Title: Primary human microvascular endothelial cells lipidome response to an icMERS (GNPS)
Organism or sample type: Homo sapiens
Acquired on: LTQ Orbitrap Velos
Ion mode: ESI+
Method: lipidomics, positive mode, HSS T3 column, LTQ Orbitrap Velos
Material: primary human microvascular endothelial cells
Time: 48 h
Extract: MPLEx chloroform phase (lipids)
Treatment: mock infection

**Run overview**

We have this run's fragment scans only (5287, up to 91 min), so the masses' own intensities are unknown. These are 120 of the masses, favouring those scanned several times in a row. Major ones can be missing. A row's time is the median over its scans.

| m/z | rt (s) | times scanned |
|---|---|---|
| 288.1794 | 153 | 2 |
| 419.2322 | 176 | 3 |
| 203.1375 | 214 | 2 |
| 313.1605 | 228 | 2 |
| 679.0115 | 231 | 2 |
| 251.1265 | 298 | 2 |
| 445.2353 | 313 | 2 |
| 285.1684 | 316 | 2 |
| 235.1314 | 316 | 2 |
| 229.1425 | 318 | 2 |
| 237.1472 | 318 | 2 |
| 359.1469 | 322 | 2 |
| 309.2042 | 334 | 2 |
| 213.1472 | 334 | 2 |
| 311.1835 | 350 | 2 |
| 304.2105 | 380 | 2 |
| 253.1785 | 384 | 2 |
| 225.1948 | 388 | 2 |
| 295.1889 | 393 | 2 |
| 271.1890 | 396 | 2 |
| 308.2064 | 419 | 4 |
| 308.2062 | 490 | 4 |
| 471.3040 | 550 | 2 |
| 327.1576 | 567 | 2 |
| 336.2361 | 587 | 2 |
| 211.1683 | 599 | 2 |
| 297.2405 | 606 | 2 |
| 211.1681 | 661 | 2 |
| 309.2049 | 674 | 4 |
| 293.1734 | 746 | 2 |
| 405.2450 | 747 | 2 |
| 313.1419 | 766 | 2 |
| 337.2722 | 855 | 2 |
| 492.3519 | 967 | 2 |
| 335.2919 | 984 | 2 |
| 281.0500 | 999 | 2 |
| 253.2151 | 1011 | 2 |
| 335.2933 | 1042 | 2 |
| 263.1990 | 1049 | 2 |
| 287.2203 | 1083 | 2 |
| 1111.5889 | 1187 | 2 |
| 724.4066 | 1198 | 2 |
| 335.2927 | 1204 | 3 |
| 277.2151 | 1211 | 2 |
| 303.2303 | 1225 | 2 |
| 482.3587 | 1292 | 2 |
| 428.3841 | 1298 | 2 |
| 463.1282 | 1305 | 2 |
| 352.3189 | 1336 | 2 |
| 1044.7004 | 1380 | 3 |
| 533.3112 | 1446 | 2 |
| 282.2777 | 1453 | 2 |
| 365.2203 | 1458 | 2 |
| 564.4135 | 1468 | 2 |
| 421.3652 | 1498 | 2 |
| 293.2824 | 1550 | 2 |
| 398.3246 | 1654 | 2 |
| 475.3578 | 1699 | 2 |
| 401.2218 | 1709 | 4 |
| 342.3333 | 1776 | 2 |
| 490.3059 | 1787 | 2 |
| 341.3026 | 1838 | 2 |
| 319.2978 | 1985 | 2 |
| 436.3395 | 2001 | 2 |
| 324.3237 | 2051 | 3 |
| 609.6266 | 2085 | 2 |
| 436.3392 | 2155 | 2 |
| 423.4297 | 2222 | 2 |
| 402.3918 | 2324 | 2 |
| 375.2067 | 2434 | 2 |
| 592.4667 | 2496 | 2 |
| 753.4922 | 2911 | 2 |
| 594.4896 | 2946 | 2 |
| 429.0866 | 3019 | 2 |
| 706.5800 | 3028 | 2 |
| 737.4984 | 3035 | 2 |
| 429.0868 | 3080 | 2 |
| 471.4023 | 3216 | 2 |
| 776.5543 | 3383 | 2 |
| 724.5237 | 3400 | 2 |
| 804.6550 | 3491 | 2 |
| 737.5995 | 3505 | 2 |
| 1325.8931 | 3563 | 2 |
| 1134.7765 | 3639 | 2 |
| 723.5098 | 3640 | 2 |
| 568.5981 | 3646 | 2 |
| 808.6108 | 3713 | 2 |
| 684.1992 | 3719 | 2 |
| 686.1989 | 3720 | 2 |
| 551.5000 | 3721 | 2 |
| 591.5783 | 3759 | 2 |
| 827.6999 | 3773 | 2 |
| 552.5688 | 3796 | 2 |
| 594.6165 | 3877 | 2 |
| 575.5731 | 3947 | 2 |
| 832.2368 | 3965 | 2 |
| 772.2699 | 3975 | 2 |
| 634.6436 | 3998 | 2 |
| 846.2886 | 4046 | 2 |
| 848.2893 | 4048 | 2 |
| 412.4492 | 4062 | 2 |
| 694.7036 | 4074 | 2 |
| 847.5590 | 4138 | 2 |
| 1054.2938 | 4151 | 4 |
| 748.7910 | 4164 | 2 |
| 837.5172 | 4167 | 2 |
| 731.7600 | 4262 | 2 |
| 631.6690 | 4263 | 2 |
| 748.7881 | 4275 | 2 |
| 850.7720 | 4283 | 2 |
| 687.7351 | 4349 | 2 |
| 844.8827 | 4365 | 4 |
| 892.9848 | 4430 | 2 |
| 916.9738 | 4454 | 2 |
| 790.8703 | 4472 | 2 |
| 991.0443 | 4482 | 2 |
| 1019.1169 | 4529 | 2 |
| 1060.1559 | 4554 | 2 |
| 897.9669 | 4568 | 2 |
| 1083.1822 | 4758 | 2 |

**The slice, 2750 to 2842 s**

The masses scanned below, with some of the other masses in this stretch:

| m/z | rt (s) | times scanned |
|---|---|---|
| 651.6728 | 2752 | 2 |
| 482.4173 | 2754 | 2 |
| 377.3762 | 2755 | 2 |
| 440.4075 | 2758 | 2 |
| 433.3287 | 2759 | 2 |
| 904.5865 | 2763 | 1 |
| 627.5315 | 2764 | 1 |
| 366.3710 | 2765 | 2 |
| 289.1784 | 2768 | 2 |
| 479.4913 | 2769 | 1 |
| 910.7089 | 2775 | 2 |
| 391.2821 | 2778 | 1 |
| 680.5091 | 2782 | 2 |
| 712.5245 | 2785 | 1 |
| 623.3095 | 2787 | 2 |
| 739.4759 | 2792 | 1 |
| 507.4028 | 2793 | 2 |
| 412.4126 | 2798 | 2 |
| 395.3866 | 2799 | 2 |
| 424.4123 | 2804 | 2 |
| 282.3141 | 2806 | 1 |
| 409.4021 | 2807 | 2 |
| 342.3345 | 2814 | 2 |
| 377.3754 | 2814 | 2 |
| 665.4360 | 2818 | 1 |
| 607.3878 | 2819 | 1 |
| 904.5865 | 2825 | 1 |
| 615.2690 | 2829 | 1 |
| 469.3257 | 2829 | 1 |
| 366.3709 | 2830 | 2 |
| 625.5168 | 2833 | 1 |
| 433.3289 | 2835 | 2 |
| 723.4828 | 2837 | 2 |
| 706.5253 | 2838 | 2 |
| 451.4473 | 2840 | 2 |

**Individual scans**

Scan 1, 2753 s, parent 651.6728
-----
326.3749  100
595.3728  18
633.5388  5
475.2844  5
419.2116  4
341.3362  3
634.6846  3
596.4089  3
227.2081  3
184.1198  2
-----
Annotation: Ion formula probably C42H87N2O2+. A better scan would help confirm this.

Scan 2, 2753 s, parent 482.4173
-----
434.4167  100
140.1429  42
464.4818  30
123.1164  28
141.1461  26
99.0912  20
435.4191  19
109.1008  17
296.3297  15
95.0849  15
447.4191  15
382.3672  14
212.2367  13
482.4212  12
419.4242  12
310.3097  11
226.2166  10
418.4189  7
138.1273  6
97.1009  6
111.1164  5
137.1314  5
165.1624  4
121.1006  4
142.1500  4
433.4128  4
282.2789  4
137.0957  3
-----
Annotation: Small ions: 140.1429 C9H18N+, 138.1273 C9H16N+, 123.1164 C9H15+, 111.1164 C8H15+, 109.1008 C8H13+, 99.0912 C5H11N2+, 97.1009 C7H13+, 95.0849 C7H11+.

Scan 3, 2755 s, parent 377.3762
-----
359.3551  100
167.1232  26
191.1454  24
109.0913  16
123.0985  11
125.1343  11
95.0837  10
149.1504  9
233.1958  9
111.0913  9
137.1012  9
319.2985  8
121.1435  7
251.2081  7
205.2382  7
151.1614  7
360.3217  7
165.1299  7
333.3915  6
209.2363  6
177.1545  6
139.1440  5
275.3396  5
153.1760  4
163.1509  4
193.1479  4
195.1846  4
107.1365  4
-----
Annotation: Ion formula probably C26H49O+. A better scan would help confirm this.

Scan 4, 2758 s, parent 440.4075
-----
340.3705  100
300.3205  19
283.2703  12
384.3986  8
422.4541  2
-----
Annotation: The ion is C27H54NO3+. A better scan would help confirm this.

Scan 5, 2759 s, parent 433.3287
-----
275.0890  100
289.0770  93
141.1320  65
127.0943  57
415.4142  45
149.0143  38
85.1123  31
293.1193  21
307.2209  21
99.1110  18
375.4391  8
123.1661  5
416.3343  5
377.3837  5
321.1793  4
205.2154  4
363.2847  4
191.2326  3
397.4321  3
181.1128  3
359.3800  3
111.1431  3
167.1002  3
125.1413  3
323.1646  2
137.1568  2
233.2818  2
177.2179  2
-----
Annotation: The ion is C27H45O4+. A better scan would help confirm this. Much of the strong signal is not assigned to this ion.

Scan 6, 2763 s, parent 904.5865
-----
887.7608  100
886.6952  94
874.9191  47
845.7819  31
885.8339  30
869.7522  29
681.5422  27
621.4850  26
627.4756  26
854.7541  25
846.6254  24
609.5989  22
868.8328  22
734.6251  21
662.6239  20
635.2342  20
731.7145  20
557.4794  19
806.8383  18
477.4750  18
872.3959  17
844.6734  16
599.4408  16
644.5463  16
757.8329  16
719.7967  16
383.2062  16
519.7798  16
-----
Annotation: Ion formula probably C47H87NO13P+.

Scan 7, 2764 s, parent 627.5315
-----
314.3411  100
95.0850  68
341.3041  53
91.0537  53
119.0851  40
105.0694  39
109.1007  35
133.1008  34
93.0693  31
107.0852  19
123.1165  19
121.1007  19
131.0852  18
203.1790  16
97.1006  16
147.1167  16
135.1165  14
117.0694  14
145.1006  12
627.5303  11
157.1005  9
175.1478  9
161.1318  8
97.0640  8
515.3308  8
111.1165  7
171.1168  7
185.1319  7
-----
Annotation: Ion formula probably C41H71O4+.
Fragment ions:
  m/z 627.5303 C41H71O4+ (precursor)
  m/z 341.3041 C21H41O3+
  m/z 203.1790 C15H23+
  m/z 185.1319 C14H17+
  m/z 175.1478 C13H19+
  m/z 171.1168 C13H15+
  m/z 161.1318 C12H17+
  m/z 157.1005 C12H13+
  m/z 147.1167 C11H15+
  m/z 145.1006 C11H13+
  m/z 135.1165 C10H15+
  m/z 133.1008 C10H13+
  m/z 131.0852 C10H11+
  m/z 123.1165 C9H15+
  m/z 121.1007 C9H13+
  m/z 119.0851 C9H11+
  m/z 117.0694 C9H9+
  m/z 111.1165 C8H15+
  m/z 109.1007 C8H13+
  m/z 107.0852 C8H11+
  m/z 105.0694 C8H9+
  m/z 97.1006 C7H13+
  m/z 97.0640 C6H9O+
  m/z 95.0850 C7H11+
  m/z 93.0693 C7H9+
  m/z 91.0537 C7H7+

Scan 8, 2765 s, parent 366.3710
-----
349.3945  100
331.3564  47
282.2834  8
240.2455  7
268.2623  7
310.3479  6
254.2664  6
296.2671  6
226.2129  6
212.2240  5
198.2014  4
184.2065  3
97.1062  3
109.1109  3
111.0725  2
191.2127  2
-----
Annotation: The ion is C24H48NO+. A better scan would help confirm this. Much of the strong signal is not assigned to this ion.

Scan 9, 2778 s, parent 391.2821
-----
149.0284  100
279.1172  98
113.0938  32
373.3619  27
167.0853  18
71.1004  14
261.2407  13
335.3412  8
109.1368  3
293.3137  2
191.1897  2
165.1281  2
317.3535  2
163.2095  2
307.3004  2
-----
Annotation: Ion formula probably C24H39O4+. Much of the strong signal is not assigned to this ion.

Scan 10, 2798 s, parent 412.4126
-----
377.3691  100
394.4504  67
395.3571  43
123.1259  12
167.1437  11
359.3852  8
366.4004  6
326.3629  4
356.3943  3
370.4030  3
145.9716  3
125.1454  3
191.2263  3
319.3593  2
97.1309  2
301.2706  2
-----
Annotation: Ion formula probably C26H54NO2+. Much of the strong signal is not assigned to this ion.

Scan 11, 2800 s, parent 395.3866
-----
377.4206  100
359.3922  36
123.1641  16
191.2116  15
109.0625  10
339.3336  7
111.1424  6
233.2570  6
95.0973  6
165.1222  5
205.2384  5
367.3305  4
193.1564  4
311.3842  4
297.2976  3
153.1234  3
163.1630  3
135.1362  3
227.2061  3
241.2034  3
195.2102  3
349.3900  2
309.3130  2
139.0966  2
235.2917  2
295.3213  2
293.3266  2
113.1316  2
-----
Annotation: The ion is C26H51O2+. A better scan would help confirm this. Much of the strong signal is not assigned to this ion.

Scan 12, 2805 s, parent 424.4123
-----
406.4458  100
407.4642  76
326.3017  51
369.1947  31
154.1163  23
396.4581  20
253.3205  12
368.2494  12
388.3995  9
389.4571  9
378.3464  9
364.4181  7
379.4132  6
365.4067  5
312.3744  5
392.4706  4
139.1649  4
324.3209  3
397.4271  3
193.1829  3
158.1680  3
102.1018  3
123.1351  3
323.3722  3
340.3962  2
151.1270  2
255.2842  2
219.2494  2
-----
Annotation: Ion formula probably C27H54NO2+. This ion alone may not settle the call. Much of the strong signal is not assigned to this ion.

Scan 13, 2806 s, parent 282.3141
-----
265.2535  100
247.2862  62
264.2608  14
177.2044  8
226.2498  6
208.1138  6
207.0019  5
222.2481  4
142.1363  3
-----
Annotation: Ion formula probably C19H40N+.

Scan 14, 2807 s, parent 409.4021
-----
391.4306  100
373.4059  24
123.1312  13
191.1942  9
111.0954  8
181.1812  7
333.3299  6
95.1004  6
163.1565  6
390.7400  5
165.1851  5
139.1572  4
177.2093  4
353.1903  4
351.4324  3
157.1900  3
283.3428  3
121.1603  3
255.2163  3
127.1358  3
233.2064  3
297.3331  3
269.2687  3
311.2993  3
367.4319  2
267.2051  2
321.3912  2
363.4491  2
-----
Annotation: The ion is C27H53O2+. A better scan would help confirm this. Much of the strong signal is not assigned to this ion.

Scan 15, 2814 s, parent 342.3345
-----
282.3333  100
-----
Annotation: The ion is C21H44NO2+. A better scan would help confirm this.

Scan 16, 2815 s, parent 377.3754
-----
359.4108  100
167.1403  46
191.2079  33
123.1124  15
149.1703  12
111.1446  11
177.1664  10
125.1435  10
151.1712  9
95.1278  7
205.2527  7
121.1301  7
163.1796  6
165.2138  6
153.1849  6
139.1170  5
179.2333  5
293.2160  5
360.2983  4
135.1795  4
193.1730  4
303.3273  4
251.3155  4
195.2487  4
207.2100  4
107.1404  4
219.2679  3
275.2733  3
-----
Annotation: Ion formula probably C26H49O+. A better scan would help confirm this. Much of the strong signal is not assigned to this ion.

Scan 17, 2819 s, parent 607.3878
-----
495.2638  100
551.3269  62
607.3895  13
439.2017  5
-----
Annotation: Ion formula probably C38H56O4P+.
Fragment ions:
  m/z 607.3895 C38H56O4P+ (precursor)
  m/z 551.3269 C34H48O4P+ (C4H8 lost)
  m/z 495.2638 C30H40O4P+ (C8H16 lost)
  m/z 439.2017 C26H32O4P+ (C12H24 lost)
Structure candidates for C38H55O4P [M+H]+, most likely first:
  CC(C)(C)c1ccc(OP(=O)(Oc2ccc(C(C)(C)C)cc2C(C)(C)C)Oc2ccc(C(C)(C)C)cc2C(C)(C)C)cc1 (in silico): 14%
  not listed: 86%

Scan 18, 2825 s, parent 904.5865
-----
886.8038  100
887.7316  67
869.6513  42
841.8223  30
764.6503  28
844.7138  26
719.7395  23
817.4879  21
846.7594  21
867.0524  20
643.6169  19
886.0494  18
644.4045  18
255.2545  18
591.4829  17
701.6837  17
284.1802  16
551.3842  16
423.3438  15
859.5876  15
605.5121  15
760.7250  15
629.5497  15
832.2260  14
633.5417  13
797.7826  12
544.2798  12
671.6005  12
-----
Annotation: Ion formula probably C47H87NO13P+. Much of the strong signal is not assigned to this ion.

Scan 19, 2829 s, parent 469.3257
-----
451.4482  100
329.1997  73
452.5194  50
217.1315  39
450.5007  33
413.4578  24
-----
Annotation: Ion formula probably C28H46NaO4+. This ion alone may not settle the call.

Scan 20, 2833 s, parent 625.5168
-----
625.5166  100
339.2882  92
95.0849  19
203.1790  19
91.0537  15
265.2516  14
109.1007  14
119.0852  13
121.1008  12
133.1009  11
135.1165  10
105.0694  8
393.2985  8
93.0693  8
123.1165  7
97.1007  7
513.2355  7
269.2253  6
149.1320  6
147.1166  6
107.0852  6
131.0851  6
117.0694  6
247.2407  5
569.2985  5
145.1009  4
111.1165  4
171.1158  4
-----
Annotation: Ion C41H69O4+, likely [M+H-H2O]+ of C41H70O5; structure open.
Fragment ions:
  m/z 625.5166 C41H69O4+ (precursor)
  m/z 393.2985 C24H41O4+
  m/z 339.2882 C21H39O3+
  m/z 269.2253 C20H29+
  m/z 265.2516 C18H33O+
  m/z 247.2407 C18H31+
  m/z 203.1790 C15H23+
  m/z 171.1158 C13H15+
  m/z 149.1320 C11H17+
  m/z 147.1166 C11H15+
  m/z 145.1009 C11H13+
  m/z 135.1165 C10H15+
  m/z 133.1009 C10H13+
  m/z 131.0851 C10H11+
  m/z 123.1165 C9H15+
  m/z 121.1008 C9H13+
  m/z 119.0852 C9H11+
  m/z 117.0694 C9H9+
  m/z 111.1165 C8H15+
  m/z 109.1007 C8H13+
  m/z 107.0852 C8H11+
  m/z 105.0694 C8H9+
  m/z 97.1007 C7H13+
  m/z 95.0849 C7H11+
  m/z 93.0693 C7H9+
  m/z 91.0537 C7H7+

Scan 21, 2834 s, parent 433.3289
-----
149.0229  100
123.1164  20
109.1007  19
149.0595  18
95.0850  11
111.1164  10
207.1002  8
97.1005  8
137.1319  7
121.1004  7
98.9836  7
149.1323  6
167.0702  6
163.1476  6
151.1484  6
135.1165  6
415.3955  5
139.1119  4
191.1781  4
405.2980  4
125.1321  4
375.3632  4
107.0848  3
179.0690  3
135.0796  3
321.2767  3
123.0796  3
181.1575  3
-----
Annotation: Ion C27H45O4+, likely [M+H]+ of C27H44O4; structure open. Likely class: Benzene and substituted derivatives.
Fragment ions:
  m/z 207.1002 C12H15O3+
  m/z 167.0702 C9H11O3+
  m/z 163.1476 C12H19+
  m/z 151.1484 C11H19+
  m/z 149.1323 C11H17+
  m/z 149.0595 C9H9O2+
  m/z 149.0229 C8H5O3+
  m/z 137.1319 C10H17+
  m/z 135.1165 C10H15+
  m/z 123.1164 C9H15+
  m/z 121.1004 C9H13+
  m/z 111.1164 C8H15+
  m/z 109.1007 C8H13+
  m/z 97.1005 C7H13+
  m/z 95.0850 C7H11+

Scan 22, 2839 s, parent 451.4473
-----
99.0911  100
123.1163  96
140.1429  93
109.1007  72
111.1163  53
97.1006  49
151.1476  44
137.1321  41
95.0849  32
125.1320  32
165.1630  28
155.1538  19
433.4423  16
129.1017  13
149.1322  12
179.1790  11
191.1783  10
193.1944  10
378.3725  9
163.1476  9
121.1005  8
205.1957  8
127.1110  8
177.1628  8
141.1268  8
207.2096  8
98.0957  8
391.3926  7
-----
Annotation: Small ions: 165.1630 C12H21+, 163.1476 C12H19+, 155.1538 C9H19N2+, 151.1476 C11H19+, 149.1322 C11H17+, 141.1268 C9H17O+, 140.1429 C9H18N+, 137.1321 C10H17+, 129.1017 C6H13N2O+, 125.1320 C9H17+, 123.1163 C9H15+, 121.1005 C9H13+, 111.1163 C8H15+, 109.1007 C8H13+, 99.0911 C5H11N2+, 98.0957 C6H12N+, 97.1006 C7H13+, 95.0849 C7H11+.

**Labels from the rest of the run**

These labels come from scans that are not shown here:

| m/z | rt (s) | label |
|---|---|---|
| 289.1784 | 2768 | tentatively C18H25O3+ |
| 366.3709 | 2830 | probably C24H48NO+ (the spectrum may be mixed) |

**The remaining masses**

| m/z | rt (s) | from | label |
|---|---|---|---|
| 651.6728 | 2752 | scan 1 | tentatively C42H87N2O2+ |
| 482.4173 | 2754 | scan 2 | unknown |
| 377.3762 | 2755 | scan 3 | tentatively C26H49O+ |
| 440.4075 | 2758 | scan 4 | probably C27H54NO3+ |
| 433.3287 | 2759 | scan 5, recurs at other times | probably C27H45O4+ (the spectrum may be mixed) (perhaps background, or a peak's tail) |
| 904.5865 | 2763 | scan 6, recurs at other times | tentatively C47H87NO13P+ (perhaps background, or a peak's tail) |
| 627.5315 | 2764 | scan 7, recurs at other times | tentatively C41H71O4+ (perhaps background, or a peak's tail) |
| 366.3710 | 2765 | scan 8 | probably C24H48NO+ (the spectrum may be mixed) |
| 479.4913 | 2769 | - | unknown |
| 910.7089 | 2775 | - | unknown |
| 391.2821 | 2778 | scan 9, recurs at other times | tentatively C24H39O4+ (the spectrum may be mixed) (perhaps background, or a peak's tail) |
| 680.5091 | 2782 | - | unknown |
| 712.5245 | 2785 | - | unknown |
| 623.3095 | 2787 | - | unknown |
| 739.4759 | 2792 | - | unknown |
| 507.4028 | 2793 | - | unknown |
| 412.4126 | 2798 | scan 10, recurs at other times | tentatively C26H54NO2+ (the spectrum may be mixed) (perhaps background, or a peak's tail) |
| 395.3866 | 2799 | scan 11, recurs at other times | probably C26H51O2+ (the spectrum may be mixed) (perhaps background, or a peak's tail) |
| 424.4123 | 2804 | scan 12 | tentatively C27H54NO2+ (the spectrum may be mixed) |
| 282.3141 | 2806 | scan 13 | tentatively C19H40N+ |
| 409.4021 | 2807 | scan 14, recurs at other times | probably C27H53O2+ (the spectrum may be mixed) (perhaps background, or a peak's tail) |
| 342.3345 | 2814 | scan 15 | probably C21H44NO2+ |
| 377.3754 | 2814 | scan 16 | tentatively C26H49O+ (the spectrum may be mixed) |
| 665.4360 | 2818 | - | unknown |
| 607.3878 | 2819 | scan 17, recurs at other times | tentatively C38H56O4P+ (perhaps background, or a peak's tail) |
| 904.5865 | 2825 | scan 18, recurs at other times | tentatively C47H87NO13P+ (the spectrum may be mixed) (perhaps background, or a peak's tail) |
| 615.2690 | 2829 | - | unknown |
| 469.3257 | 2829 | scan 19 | tentatively C28H46NaO4+ |
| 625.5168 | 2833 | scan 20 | probably C41H70O5 [M+H-H2O]+ |
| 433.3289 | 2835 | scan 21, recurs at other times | probably C27H44O4 [M+H]+ (perhaps background, or a peak's tail) |
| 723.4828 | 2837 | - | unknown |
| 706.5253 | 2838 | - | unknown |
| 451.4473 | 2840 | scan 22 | unknown |